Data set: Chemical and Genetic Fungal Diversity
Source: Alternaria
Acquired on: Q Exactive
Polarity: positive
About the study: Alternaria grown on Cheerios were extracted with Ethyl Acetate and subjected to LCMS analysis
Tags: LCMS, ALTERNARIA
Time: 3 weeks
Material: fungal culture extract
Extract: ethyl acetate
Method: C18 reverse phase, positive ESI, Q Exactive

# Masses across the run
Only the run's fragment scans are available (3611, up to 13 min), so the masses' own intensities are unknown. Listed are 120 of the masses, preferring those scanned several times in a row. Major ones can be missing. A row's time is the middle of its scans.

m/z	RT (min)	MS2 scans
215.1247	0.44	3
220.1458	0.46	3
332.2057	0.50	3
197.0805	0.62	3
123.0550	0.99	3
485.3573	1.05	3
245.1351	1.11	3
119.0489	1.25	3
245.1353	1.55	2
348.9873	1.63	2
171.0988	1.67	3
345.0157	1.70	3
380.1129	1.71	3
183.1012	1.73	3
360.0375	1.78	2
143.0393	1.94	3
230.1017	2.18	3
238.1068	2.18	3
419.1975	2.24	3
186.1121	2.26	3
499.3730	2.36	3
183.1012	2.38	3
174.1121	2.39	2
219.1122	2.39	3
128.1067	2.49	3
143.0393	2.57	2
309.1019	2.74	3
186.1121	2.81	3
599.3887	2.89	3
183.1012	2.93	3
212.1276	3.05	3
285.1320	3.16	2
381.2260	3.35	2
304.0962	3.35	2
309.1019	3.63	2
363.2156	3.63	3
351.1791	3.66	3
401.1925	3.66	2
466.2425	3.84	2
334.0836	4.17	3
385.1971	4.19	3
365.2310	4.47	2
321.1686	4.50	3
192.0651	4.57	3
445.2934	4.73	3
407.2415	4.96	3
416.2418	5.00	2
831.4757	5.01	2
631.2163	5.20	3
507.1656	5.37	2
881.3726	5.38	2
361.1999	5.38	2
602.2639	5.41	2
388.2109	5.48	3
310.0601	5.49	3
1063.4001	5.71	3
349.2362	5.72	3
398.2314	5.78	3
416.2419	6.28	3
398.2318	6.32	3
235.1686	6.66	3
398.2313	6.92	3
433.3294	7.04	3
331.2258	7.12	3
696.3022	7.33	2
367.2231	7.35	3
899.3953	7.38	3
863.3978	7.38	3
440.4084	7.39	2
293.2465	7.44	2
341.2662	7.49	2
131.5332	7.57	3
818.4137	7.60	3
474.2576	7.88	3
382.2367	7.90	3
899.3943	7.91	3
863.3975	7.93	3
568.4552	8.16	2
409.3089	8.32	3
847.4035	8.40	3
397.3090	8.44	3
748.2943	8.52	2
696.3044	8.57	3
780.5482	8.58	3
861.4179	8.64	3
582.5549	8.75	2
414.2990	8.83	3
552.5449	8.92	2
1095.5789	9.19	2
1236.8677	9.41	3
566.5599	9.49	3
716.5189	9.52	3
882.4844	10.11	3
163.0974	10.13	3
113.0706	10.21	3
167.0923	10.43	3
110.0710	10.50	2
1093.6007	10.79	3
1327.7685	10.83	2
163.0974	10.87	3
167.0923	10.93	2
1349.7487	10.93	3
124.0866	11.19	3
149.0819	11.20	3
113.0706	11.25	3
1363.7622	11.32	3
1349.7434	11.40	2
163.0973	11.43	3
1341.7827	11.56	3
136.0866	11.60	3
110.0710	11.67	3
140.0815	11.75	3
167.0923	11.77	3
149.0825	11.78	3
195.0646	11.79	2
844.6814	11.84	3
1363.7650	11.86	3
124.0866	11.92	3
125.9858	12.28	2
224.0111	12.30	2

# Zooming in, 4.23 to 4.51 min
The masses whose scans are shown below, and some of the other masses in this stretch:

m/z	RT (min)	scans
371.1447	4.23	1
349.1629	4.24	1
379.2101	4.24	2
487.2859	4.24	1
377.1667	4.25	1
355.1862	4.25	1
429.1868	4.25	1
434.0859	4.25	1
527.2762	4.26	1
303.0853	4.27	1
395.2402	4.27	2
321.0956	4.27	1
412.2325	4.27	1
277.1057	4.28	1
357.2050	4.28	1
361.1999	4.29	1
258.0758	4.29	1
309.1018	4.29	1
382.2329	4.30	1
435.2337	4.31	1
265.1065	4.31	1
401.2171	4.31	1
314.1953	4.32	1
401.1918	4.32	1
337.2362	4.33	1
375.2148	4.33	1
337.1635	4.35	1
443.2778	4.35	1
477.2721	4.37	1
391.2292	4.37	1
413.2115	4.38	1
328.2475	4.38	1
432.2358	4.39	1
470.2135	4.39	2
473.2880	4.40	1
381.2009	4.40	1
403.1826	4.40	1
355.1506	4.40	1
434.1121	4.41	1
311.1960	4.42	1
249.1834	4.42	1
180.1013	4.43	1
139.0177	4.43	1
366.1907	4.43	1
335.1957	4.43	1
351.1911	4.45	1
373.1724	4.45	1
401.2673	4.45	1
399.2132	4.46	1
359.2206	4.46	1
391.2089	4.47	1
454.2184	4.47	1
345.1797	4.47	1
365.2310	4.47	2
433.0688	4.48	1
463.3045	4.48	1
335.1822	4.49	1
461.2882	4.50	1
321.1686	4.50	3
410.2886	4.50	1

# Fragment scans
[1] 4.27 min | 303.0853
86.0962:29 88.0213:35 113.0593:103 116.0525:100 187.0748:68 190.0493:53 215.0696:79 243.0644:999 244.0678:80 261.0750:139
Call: The ion is C16H15O6+. Confidence 1.00.
Peak formulas, by exact mass:
  m/z 261.0750 C14H13O5+ (C2H2O lost)
  m/z 243.0644 C14H11O4+ (C2H4O2 lost)
  m/z 215.0696 C13H11O3+ (C3H4O3 lost)
  m/z 187.0748 C12H11O2+ (C4H4O4 lost)
  m/z 113.0593 C6H9O2+ (C10H6O4 lost)

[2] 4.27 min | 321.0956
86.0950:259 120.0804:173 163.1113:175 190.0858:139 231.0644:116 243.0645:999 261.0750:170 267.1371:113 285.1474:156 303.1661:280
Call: Mass differences fit C2H4O2 to 261.0750. Fragments with one fitting formula: 163.1113 C11H15O+, 120.0804 C8H10N+.

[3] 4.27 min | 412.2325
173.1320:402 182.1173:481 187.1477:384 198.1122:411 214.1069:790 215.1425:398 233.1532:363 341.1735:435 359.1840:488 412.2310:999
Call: The ion is C21H34NO7+. Confidence 0.96.
Peak formulas, by exact mass:
  m/z 412.2310 C21H34NO7+ (precursor)
  m/z 359.1840 C21H27O5+ (2 H2O + NH3 lost)
  m/z 341.1735 C21H25O4+
  m/z 233.1532 C15H21O2+ (C6H13NO5 lost)
  m/z 215.1425 C15H19O+ (C6H15NO6 lost)
  m/z 214.1069 C10H16NO4+ (C11H18O3 lost)
  m/z 198.1122 C10H16NO3+
  m/z 187.1477 C14H19+
  m/z 182.1173 C10H16NO2+
  m/z 173.1320 C13H17+

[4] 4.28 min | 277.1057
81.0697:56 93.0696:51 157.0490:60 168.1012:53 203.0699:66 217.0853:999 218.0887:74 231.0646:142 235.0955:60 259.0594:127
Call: Ion C15H17O5+, likely [M+H]+ of C15H16O5; structure open. Confidence 0.91.
Peak formulas, by exact mass:
  m/z 235.0955 C13H15O4+ (C2H2O lost)
  m/z 231.0646 C13H11O4+ (C2H6O lost)
  m/z 217.0853 C13H13O3+ (C2H4O2 lost)
  m/z 203.0699 C12H11O3+ (C3H6O2 lost)
  m/z 157.0490 C7H9O4+ (C8H8O lost)
  m/z 93.0696 C7H9+ (C8H8O5 lost)
  m/z 81.0697 C6H9+ (C9H8O5 lost)

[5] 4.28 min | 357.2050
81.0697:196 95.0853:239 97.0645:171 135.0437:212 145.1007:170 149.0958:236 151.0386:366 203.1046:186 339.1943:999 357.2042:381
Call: The ion is C22H29O4+. Confidence 1.00.
Peak formulas, by exact mass:
  m/z 357.2042 C22H29O4+ (precursor)
  m/z 339.1943 C22H27O3+ (H2O lost)
  m/z 151.0386 C8H7O3+
  m/z 149.0958 C10H13O+
  m/z 145.1007 C11H13+
  m/z 135.0437 C8H7O2+
  m/z 97.0645 C6H9O+
  m/z 95.0853 C7H11+
  m/z 81.0697 C6H9+

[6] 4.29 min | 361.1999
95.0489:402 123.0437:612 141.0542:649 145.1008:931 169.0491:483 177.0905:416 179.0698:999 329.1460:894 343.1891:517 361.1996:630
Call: The ion is C21H29O5+. Confidence 1.00.
Peak formulas, by exact mass:
  m/z 361.1996 C21H29O5+ (precursor)
  m/z 343.1891 C21H27O4+ (H2O lost)
  m/z 179.0698 C10H11O3+ (C11H18O2 lost)
  m/z 177.0905 C11H13O2+ (C10H16O3 lost)
  m/z 169.0491 C8H9O4+ (C13H20O lost)
  m/z 145.1008 C11H13+
  m/z 141.0542 C7H9O3+
  m/z 123.0437 C7H7O2+
  m/z 95.0489 C6H7O+

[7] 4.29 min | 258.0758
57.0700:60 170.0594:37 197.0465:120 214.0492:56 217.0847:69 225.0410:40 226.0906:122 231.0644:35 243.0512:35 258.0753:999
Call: Ion C14H12NO4+, likely [M+H]+ of C14H11NO4; structure open.

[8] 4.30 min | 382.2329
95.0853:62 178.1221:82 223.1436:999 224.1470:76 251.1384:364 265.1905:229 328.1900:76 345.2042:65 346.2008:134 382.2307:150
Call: Fragments with one fitting formula: 95.0853 C7H11+. Tentative formulas, best first: C19H32N3O5+, score 0.15.

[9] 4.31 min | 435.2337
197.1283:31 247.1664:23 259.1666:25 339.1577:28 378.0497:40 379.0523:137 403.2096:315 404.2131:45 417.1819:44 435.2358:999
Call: The ion is C22H36NaO7+. A better scan would help confirm this.

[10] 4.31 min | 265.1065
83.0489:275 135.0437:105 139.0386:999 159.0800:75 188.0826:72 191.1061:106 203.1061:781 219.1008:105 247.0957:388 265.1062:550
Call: The ion is C14H17O5+. Confidence 1.00.
Peak formulas, by exact mass:
  m/z 265.1062 C14H17O5+ (precursor)
  m/z 247.0957 C14H15O4+ (H2O lost)
  m/z 219.1008 C13H15O3+ (CH2O2 lost)
  m/z 203.1061 C13H15O2+ (CH2O3 lost)
  m/z 191.1061 C12H15O2+ (C2H2O3 lost)
  m/z 159.0800 C11H11O+ (C3H6O4 lost)
  m/z 139.0386 C7H7O3+ (C7H10O2 lost)
  m/z 135.0437 C8H7O2+ (C6H10O3 lost)
  m/z 83.0489 C5H7O+ (C9H10O4 lost)

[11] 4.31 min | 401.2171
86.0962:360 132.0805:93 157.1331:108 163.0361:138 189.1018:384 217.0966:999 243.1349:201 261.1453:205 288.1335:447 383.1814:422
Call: [M+H]+ of C21H28N4O4; a weak lead is CC(C)CC1NC(=O)C(C)NC(=O)CNC(=O)C(=Cc2ccccc2)N(C)C1=O or something close to it. Confidence 0.51. Class: Carboxylic acids and derivatives.
Peak formulas, by exact mass:
  m/z 288.1335 C15H18N3O3+ (C6H11NO lost)
  m/z 217.0966 C12H13N2O2+ (C9H16N2O2 lost)
  m/z 189.1018 C11H13N2O+
  m/z 157.1331 C8H17N2O+
  m/z 132.0805 C9H10N+
  m/z 86.0962 C5H12N+
Possible structures for C21H28N4O4 [M+H]+ (probability):
  CC(C)CC1NC(=O)C(C)NC(=O)CNC(=O)C(=Cc2ccccc2)N(C)C1=O: 0.22
  CCC(C)C1NC(=O)C(C)NC(=O)CNC(=O)C(=Cc2ccccc2)N(C)C1=O (in silico): 0.03
  none of these: 0.75

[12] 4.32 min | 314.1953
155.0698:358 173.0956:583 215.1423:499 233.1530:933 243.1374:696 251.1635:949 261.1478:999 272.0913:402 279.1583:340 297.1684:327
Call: The ion is C16H28NO5+. Confidence 1.00.
Peak formulas, by exact mass:
  m/z 297.1684 C16H25O5+ (NH3 lost)
  m/z 279.1583 C16H23O4+ (H2O + NH3 lost)
  m/z 261.1478 C16H21O3+ (2 H2O + NH3 lost)
  m/z 251.1635 C15H23O3+ (CH5NO2 lost)
  m/z 243.1374 C16H19O2+
  m/z 233.1530 C15H21O2+
  m/z 215.1423 C15H19O+
  m/z 155.0698 C8H11O3+ (C8H17NO2 lost)

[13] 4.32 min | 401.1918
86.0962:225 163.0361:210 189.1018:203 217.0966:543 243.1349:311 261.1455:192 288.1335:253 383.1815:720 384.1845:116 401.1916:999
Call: Mass differences fit H2O to 383.1815. Fragments with one fitting formula: 86.0962 C5H12N+.

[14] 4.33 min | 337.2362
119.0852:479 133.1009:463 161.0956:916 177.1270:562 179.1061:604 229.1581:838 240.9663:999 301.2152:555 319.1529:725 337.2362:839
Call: Ion C20H33O4+, likely [M+H]+ of C20H32O4; structure open. Confidence 0.84.
Peak formulas, by exact mass:
  m/z 337.2362 C20H33O4+ (precursor)
  m/z 301.2152 C20H29O2+ (2 H2O lost)
  m/z 179.1061 C11H15O2+ (C9H18O2 lost)
  m/z 177.1270 C12H17O+ (C8H16O3 lost)
  m/z 161.0956 C11H13O+ (C9H20O3 lost)
  m/z 133.1009 C10H13+
  m/z 119.0852 C9H11+

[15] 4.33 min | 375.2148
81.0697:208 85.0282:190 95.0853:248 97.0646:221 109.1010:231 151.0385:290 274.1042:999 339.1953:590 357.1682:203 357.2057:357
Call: Best ion formula, uncertain: C22H31O5+. Confidence 0.59.
Peak formulas, by exact mass:
  m/z 357.2057 C22H29O4+ (H2O lost)
  m/z 339.1953 C22H27O3+ (2 H2O lost)
  m/z 151.0385 C8H7O3+
  m/z 109.1010 C8H13+
  m/z 97.0646 C6H9O+
  m/z 95.0853 C7H11+
  m/z 85.0282 C4H5O2+
  m/z 81.0697 C6H9+

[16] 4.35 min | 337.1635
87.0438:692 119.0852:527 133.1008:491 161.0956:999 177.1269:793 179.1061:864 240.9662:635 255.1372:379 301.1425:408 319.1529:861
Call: Ion C18H25O6+, likely [M+H]+ of C18H24O6; structure open. Confidence 0.74.
Peak formulas, by exact mass:
  m/z 319.1529 C18H23O5+ (H2O lost)
  m/z 301.1425 C18H21O4+ (2 H2O lost)
  m/z 255.1372 C17H19O2+
  m/z 179.1061 C11H15O2+ (C7H10O4 lost)
  m/z 177.1269 C12H17O+ (C6H8O5 lost)
  m/z 161.0956 C11H13O+ (C7H12O5 lost)
  m/z 133.1008 C10H13+
  m/z 119.0852 C9H11+
  m/z 87.0438 C4H7O2+
Possible structures for C18H24O6 [M+H]+ (probability):
  Dihydrotetrodecamycin, CC1OC(=O)C2=C1OC1C(O)C3(O)CCCCC3C(C)(C2=O)C1C: 0.05
  CC(CCC(=O)O)C1=CCC2(C)OC3=C(CC12)C(=O)C(O)CC3O (in silico): 0.03
  none of these: 0.92

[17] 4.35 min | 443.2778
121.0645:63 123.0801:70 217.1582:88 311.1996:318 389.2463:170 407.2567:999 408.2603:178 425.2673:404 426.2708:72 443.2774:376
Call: The ion is C27H39O5+. Confidence 1.00.
Peak formulas, by exact mass:
  m/z 443.2774 C27H39O5+ (precursor)
  m/z 425.2673 C27H37O4+ (H2O lost)
  m/z 407.2567 C27H35O3+ (2 H2O lost)
  m/z 389.2463 C27H33O2+ (3 H2O lost)
  m/z 311.1996 C21H27O2+ (C6H12O3 lost)
  m/z 217.1582 C15H21O+
  m/z 123.0801 C8H11O+
  m/z 121.0645 C8H9O+

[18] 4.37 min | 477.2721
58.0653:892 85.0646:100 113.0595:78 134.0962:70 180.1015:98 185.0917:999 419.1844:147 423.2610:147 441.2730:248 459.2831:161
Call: Fragments with one fitting formula: 134.0962 C9H12N+, 113.0595 C6H9O2+, 85.0646 C5H9O+, 58.0653 C3H8N+.

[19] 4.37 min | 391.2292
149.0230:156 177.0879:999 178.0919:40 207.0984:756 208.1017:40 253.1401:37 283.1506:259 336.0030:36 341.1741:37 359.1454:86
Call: Putatively Hexa(methoxymethyl)melamine (C15H30N6O6, [M+H]+): COCN(COC)c1nc(N(COC)COC)nc(N(COC)COC)n1 Isomers are not excluded. Class: Organic nitrogen compounds > Organonitrogen compounds.
Peak formulas, by exact mass:
  m/z 207.0984 C8H11N6O+
  m/z 177.0879 C7H9N6+

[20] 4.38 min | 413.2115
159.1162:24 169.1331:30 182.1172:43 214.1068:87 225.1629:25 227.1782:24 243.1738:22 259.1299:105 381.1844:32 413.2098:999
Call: Comes out with scan 19, and together they fit one molecule, C15H30N6O6, as [M+H]+ there and [M+Na]+ here. Likely Hexa(methoxymethyl)melamine, COCN(COC)c1nc(N(COC)COC)nc(N(COC)COC)n1 (C15H30N6O6, [M+Na]+). Confidence 0.85. Class: Organonitrogen compounds. Another ion of the same compound would help confirm this.
Peak formulas, by exact mass:
  m/z 413.2098 C15H30N6NaO6+ (precursor)
  m/z 381.1844 C14H26N6NaO5+ (CH4O lost)
  m/z 214.1068 C10H16NO4+ (C5H14N5NaO2 lost)
  m/z 182.1172 C10H16NO2+
  m/z 169.1331 C9H17N2O+

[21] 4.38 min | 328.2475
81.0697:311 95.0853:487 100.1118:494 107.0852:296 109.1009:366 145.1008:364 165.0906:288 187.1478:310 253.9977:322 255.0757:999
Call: Best ion formula, uncertain: C18H34NO4+. Confidence 0.78.
Peak formulas, by exact mass:
  m/z 165.0906 C10H13O2+
  m/z 145.1008 C11H13+
  m/z 109.1009 C8H13+
  m/z 107.0852 C8H11+
  m/z 95.0853 C7H11+
  m/z 81.0697 C6H9+

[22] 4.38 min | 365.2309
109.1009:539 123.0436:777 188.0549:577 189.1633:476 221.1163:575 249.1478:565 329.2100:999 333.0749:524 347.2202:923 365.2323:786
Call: The ion is C21H33O5+. Confidence 1.00. Class: Prenol lipids.
Peak formulas, by exact mass:
  m/z 365.2323 C21H33O5+ (precursor)
  m/z 347.2202 C21H31O4+ (H2O lost)
  m/z 329.2100 C21H29O3+ (2 H2O lost)
  m/z 249.1478 C15H21O3+ (C6H12O2 lost)
  m/z 221.1163 C13H17O3+ (C8H16O2 lost)
  m/z 189.1633 C14H21+ (C7H12O5 lost)
  m/z 123.0436 C7H7O2+
  m/z 109.1009 C8H13+

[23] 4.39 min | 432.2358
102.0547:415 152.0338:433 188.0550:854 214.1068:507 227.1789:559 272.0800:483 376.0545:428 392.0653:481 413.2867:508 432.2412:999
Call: Fragments with one fitting formula: 102.0547 C4H8NO2+.

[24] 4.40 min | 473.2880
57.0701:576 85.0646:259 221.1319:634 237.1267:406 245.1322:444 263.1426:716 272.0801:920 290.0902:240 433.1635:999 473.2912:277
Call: Ion C28H41O6+, likely [M+H]+ of C28H40O6; structure open. Confidence 0.74.
Peak formulas, by exact mass:
  m/z 473.2912 C28H41O6+ (precursor)
  m/z 245.1322 C19H17+
  m/z 237.1267 C17H17O+
  m/z 221.1319 C17H17+
  m/z 85.0646 C5H9O+
  m/z 57.0701 C4H9+

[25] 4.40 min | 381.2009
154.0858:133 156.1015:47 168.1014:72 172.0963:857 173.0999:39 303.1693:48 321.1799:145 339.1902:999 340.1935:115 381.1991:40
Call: Elutes with scan 14, and the two masses fit one molecule, C20H32O4, as [M+H]+ there and [M+2Na-H]+ here. Without that clue: Best ion formula, uncertain: C19H29N2O6+. Confidence 0.74.
Peak formulas, by exact mass:
  m/z 381.1991 C19H29N2O6+ (precursor)
  m/z 339.1902 C17H27N2O5+ (C2H2O lost)
  m/z 321.1799 C17H25N2O4+ (C2H4O2 lost)
  m/z 303.1693 C17H23N2O3+ (C2H6O3 lost)
  m/z 172.0963 C8H14NO3+
  m/z 168.1014 C9H14NO2+
  m/z 156.1015 C8H14NO2+
  m/z 154.0858 C8H12NO2+

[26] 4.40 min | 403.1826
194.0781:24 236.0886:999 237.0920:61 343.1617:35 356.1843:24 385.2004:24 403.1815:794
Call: Best ion formula, uncertain: C19H28N2NaO6+. Another ion of the same compound would help confirm this. Confidence 0.72.
Peak formulas, by exact mass:
  m/z 403.1815 C19H28N2NaO6+ (precursor)
  m/z 236.0886 C10H15NNaO4+ (C9H13NO2 lost)

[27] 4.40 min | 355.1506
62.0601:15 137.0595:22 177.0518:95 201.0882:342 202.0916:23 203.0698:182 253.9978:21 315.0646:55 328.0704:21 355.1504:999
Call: Ion C19H24NaO5+, likely [M+Na]+ of C19H24O5; structure open. Confidence 0.93.
Peak formulas, by exact mass:
  m/z 355.1504 C19H24NaO5+ (precursor)
  m/z 203.0698 C12H11O3+ (C7H13NaO2 lost)
  m/z 201.0882 C11H14NaO2+ (C8H10O3 lost)
  m/z 177.0518 C8H10NaO3+ (C11H14O2 lost)
  m/z 137.0595 C8H9O2+

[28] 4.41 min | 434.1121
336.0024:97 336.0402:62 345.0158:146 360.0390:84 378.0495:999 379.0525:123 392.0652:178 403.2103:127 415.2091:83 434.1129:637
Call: Mass differences fit C3H6 to 392.0652, C4H8 to 378.0495.

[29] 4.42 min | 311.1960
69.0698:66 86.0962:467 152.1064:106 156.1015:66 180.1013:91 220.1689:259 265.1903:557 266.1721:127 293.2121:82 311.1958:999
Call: Best ion formula, uncertain: C16H27N2O4+. A better scan would help confirm this. Confidence 0.77.
Peak formulas, by exact mass:
  m/z 311.1958 C16H27N2O4+ (precursor)
  m/z 265.1903 C15H25N2O2+ (CH2O2 lost)
  m/z 220.1689 C14H22NO+ (C2H5NO3 lost)
  m/z 180.1013 C10H14NO2+ (C6H13NO2 lost)
  m/z 156.1015 C8H14NO2+ (C8H13NO2 lost)
  m/z 152.1064 C9H14NO+ (C7H13NO3 lost)
  m/z 86.0962 C5H12N+
  m/z 69.0698 C5H9+

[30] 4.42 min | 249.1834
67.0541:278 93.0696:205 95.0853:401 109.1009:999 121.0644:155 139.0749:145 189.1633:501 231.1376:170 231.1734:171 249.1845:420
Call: The ion is C16H25O2+. Confidence 1.00.
Peak formulas, by exact mass:
  m/z 249.1845 C16H25O2+ (precursor)
  m/z 231.1734 C16H23O+ (H2O lost)
  m/z 189.1633 C14H21+ (C2H4O2 lost)
  m/z 139.0749 C8H11O2+ (C8H14 lost)
  m/z 121.0644 C8H9O+ (C8H16O lost)
  m/z 109.1009 C8H13+ (C8H12O2 lost)
  m/z 95.0853 C7H11+ (C9H14O2 lost)
  m/z 93.0696 C7H9+ (C9H16O2 lost)
  m/z 67.0541 C5H7+ (C11H18O2 lost)

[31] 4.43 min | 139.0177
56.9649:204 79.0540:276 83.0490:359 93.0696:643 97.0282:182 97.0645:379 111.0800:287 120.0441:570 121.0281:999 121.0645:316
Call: Likely calcium adduct ion: CaC4H7N2O+. A better scan would help confirm this. Confidence 0.77.

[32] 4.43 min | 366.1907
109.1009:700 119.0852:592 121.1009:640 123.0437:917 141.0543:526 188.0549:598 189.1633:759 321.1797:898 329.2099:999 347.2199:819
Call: Ion C19H28NO6+, likely [M+H]+ of C19H27NO6; structure open. A better scan would help confirm this. Confidence 0.81.
Peak formulas, by exact mass:
  m/z 189.1633 C14H21+ (C5H7NO6 lost)
  m/z 188.0549 C7H10NO5+ (C12H18O lost)
  m/z 141.0543 C7H9O3+
  m/z 123.0437 C7H7O2+
  m/z 121.1009 C9H13+
  m/z 119.0852 C9H11+
  m/z 109.1009 C8H13+

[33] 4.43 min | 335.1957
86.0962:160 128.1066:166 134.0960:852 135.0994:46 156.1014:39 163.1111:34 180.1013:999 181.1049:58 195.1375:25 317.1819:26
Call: Ion C18H27N2O4+, likely [M+H]+ of C18H26N2O4; structure open. Confidence 1.00. Class: Carboxylic acids and derivatives.
Peak formulas, by exact mass:
  m/z 180.1013 C10H14NO2+ (C8H13NO2 lost)
  m/z 134.0960 C9H12N+
  m/z 128.1066 C7H14NO+
  m/z 86.0962 C5H12N+
Possible structures for C18H26N2O4 [M+H]+ (probability):
  Simplicilliumtide H, CCC(C)C(NC(C)=O)C(=O)N(C)C(Cc1ccccc1)C(=O)O: 0.24
  CC(=O)NC(CC(C)C)C(=O)N(C)C(Cc1ccccc1)C(=O)O (in silico): 0.06
  none of these: 0.70

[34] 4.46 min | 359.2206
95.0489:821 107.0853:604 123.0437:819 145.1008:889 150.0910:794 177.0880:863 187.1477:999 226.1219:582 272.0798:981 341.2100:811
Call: The ion is C22H31O4+. Confidence 0.99.
Peak formulas, by exact mass:
  m/z 341.2100 C22H29O3+ (H2O lost)
  m/z 187.1477 C14H19+ (C8H12O4 lost)
  m/z 145.1008 C11H13+
  m/z 123.0437 C7H7O2+
  m/z 107.0853 C8H11+
  m/z 95.0489 C6H7O+

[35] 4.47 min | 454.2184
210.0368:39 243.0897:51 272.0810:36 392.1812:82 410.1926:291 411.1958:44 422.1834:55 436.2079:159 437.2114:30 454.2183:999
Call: Ion C24H33NNaO6+, likely [M+Na]+ of C24H33NO6; structure open. Confidence 0.94.
Peak formulas, by exact mass:
  m/z 454.2183 C24H33NNaO6+ (precursor)
  m/z 436.2079 C24H31NNaO5+ (H2O lost)
  m/z 410.1926 C22H29NNaO5+ (C2H4O lost)
  m/z 392.1812 C22H27NNaO4+ (C2H6O2 lost)
  m/z 210.0368 C7H9NNaO5+

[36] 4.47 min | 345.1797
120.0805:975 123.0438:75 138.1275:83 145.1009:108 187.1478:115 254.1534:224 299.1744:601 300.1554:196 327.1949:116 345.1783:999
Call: The ion is C19H25N2O4+. Confidence 0.99. Class: Carboxylic acids and derivatives.
Peak formulas, by exact mass:
  m/z 345.1783 C19H25N2O4+ (precursor)
  m/z 299.1744 C18H23N2O2+ (CH2O2 lost)
  m/z 254.1534 C17H20NO+ (C2H5NO3 lost)
  m/z 187.1478 C14H19+ (C5H6N2O4 lost)
  m/z 145.1009 C11H13+
  m/z 138.1275 C9H16N+
  m/z 123.0438 C7H7O2+
  m/z 120.0805 C8H10N+

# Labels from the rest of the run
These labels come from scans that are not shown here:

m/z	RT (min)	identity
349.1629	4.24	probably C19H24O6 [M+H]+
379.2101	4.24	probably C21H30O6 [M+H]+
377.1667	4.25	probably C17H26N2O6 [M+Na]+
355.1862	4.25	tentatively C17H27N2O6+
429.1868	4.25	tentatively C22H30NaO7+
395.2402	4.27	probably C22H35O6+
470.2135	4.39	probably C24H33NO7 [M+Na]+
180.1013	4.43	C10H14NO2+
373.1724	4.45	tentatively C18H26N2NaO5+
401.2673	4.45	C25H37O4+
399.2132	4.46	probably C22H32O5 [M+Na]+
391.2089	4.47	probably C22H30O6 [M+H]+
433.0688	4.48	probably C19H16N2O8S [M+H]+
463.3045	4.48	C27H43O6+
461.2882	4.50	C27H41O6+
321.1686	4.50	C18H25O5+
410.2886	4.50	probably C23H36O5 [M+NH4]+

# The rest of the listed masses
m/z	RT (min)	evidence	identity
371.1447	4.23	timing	probably [M+Na]+ of the molecule that gives 349.1629 (C19H24O6)
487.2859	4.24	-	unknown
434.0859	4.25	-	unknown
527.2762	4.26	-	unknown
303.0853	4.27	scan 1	C16H15O6+
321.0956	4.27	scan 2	unknown
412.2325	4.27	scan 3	C21H34NO7+
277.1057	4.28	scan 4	probably C15H16O5 [M+H]+
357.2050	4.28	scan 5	C22H29O4+
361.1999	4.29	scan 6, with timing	probably [M+H-H2O]+ of the molecule that gives 379.2101 (C21H30O6)
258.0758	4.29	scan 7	probably C14H11NO4 [M+H]+
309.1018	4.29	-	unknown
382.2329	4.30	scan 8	unknown
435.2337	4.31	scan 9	probably C22H36NaO7+
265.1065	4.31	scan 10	C14H17O5+
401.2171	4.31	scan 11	tentatively CC(C)CC1NC(=O)C(C)NC(=O)CNC(=O)C(=Cc2ccccc2)N(C)C1=O or an isomer, C21H28N4O4 [M+H]+
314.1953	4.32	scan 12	C16H28NO5+
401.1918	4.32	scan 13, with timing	probably [M+Na]+ of the molecule that gives 379.2101 (C21H30O6)
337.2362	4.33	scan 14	probably C20H32O4 [M+H]+
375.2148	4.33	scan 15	tentatively C22H31O5+
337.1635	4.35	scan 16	probably C18H24O6 [M+H]+
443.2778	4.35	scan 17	C27H39O5+
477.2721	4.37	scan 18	unknown
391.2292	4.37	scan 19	putatively Hexa(methoxymethyl)melamine, C15H30N6O6 [M+H]+, usually a lab contaminant
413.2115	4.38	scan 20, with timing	probably [M+Na]+ of the molecule that gives 391.2292 (putatively Hexa(methoxymethyl)melamine), usually a lab contaminant
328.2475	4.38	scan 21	tentatively C18H34NO4+
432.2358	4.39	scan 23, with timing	probably [M+H]+ of the molecule that gives 454.2184 (C24H33NO6)
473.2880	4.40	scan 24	probably C28H40O6 [M+H]+
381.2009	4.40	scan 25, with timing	tentatively C19H29N2O6+, though it may just be [M+2Na-H]+ of the molecule that gives 337.2362 (C20H32O4)
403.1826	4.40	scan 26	tentatively C19H28N2NaO6+
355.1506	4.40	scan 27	probably C19H24O5 [M+Na]+
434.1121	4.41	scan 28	unknown
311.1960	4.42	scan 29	tentatively C16H27N2O4+
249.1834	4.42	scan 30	C16H25O2+
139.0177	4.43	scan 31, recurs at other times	probably a calcium adduct ion (perhaps background, or a peak's tail)
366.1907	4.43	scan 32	probably C19H27NO6 [M+H]+
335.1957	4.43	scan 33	probably C18H26N2O4 [M+H]+
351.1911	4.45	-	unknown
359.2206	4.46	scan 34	C22H31O4+
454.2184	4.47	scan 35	probably C24H33NO6 [M+Na]+
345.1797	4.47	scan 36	C19H25N2O4+
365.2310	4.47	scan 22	C21H33O5+
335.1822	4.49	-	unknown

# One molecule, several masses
- At 4.24 min, 2 masses probably come from one molecule, C19H24O6: 349.1629 [M+H]+ and 371.1447 [M+Na]+.
- At 4.24 min, 3 masses probably come from one molecule, C21H30O6: 379.2101 [M+H]+, 401.1918 [M+Na]+ and 361.1999 [M+H-H2O]+.
- At 4.37 min, 2 masses probably come from one molecule, putatively Hexa(methoxymethyl)melamine (C15H30N6O6), usually a lab contaminant: 391.2292 [M+H]+ and 413.2115 [M+Na]+.
- At 4.47 min, 2 masses probably come from one molecule, C24H33NO6: 454.2184 [M+Na]+ and 432.2358 [M+H]+.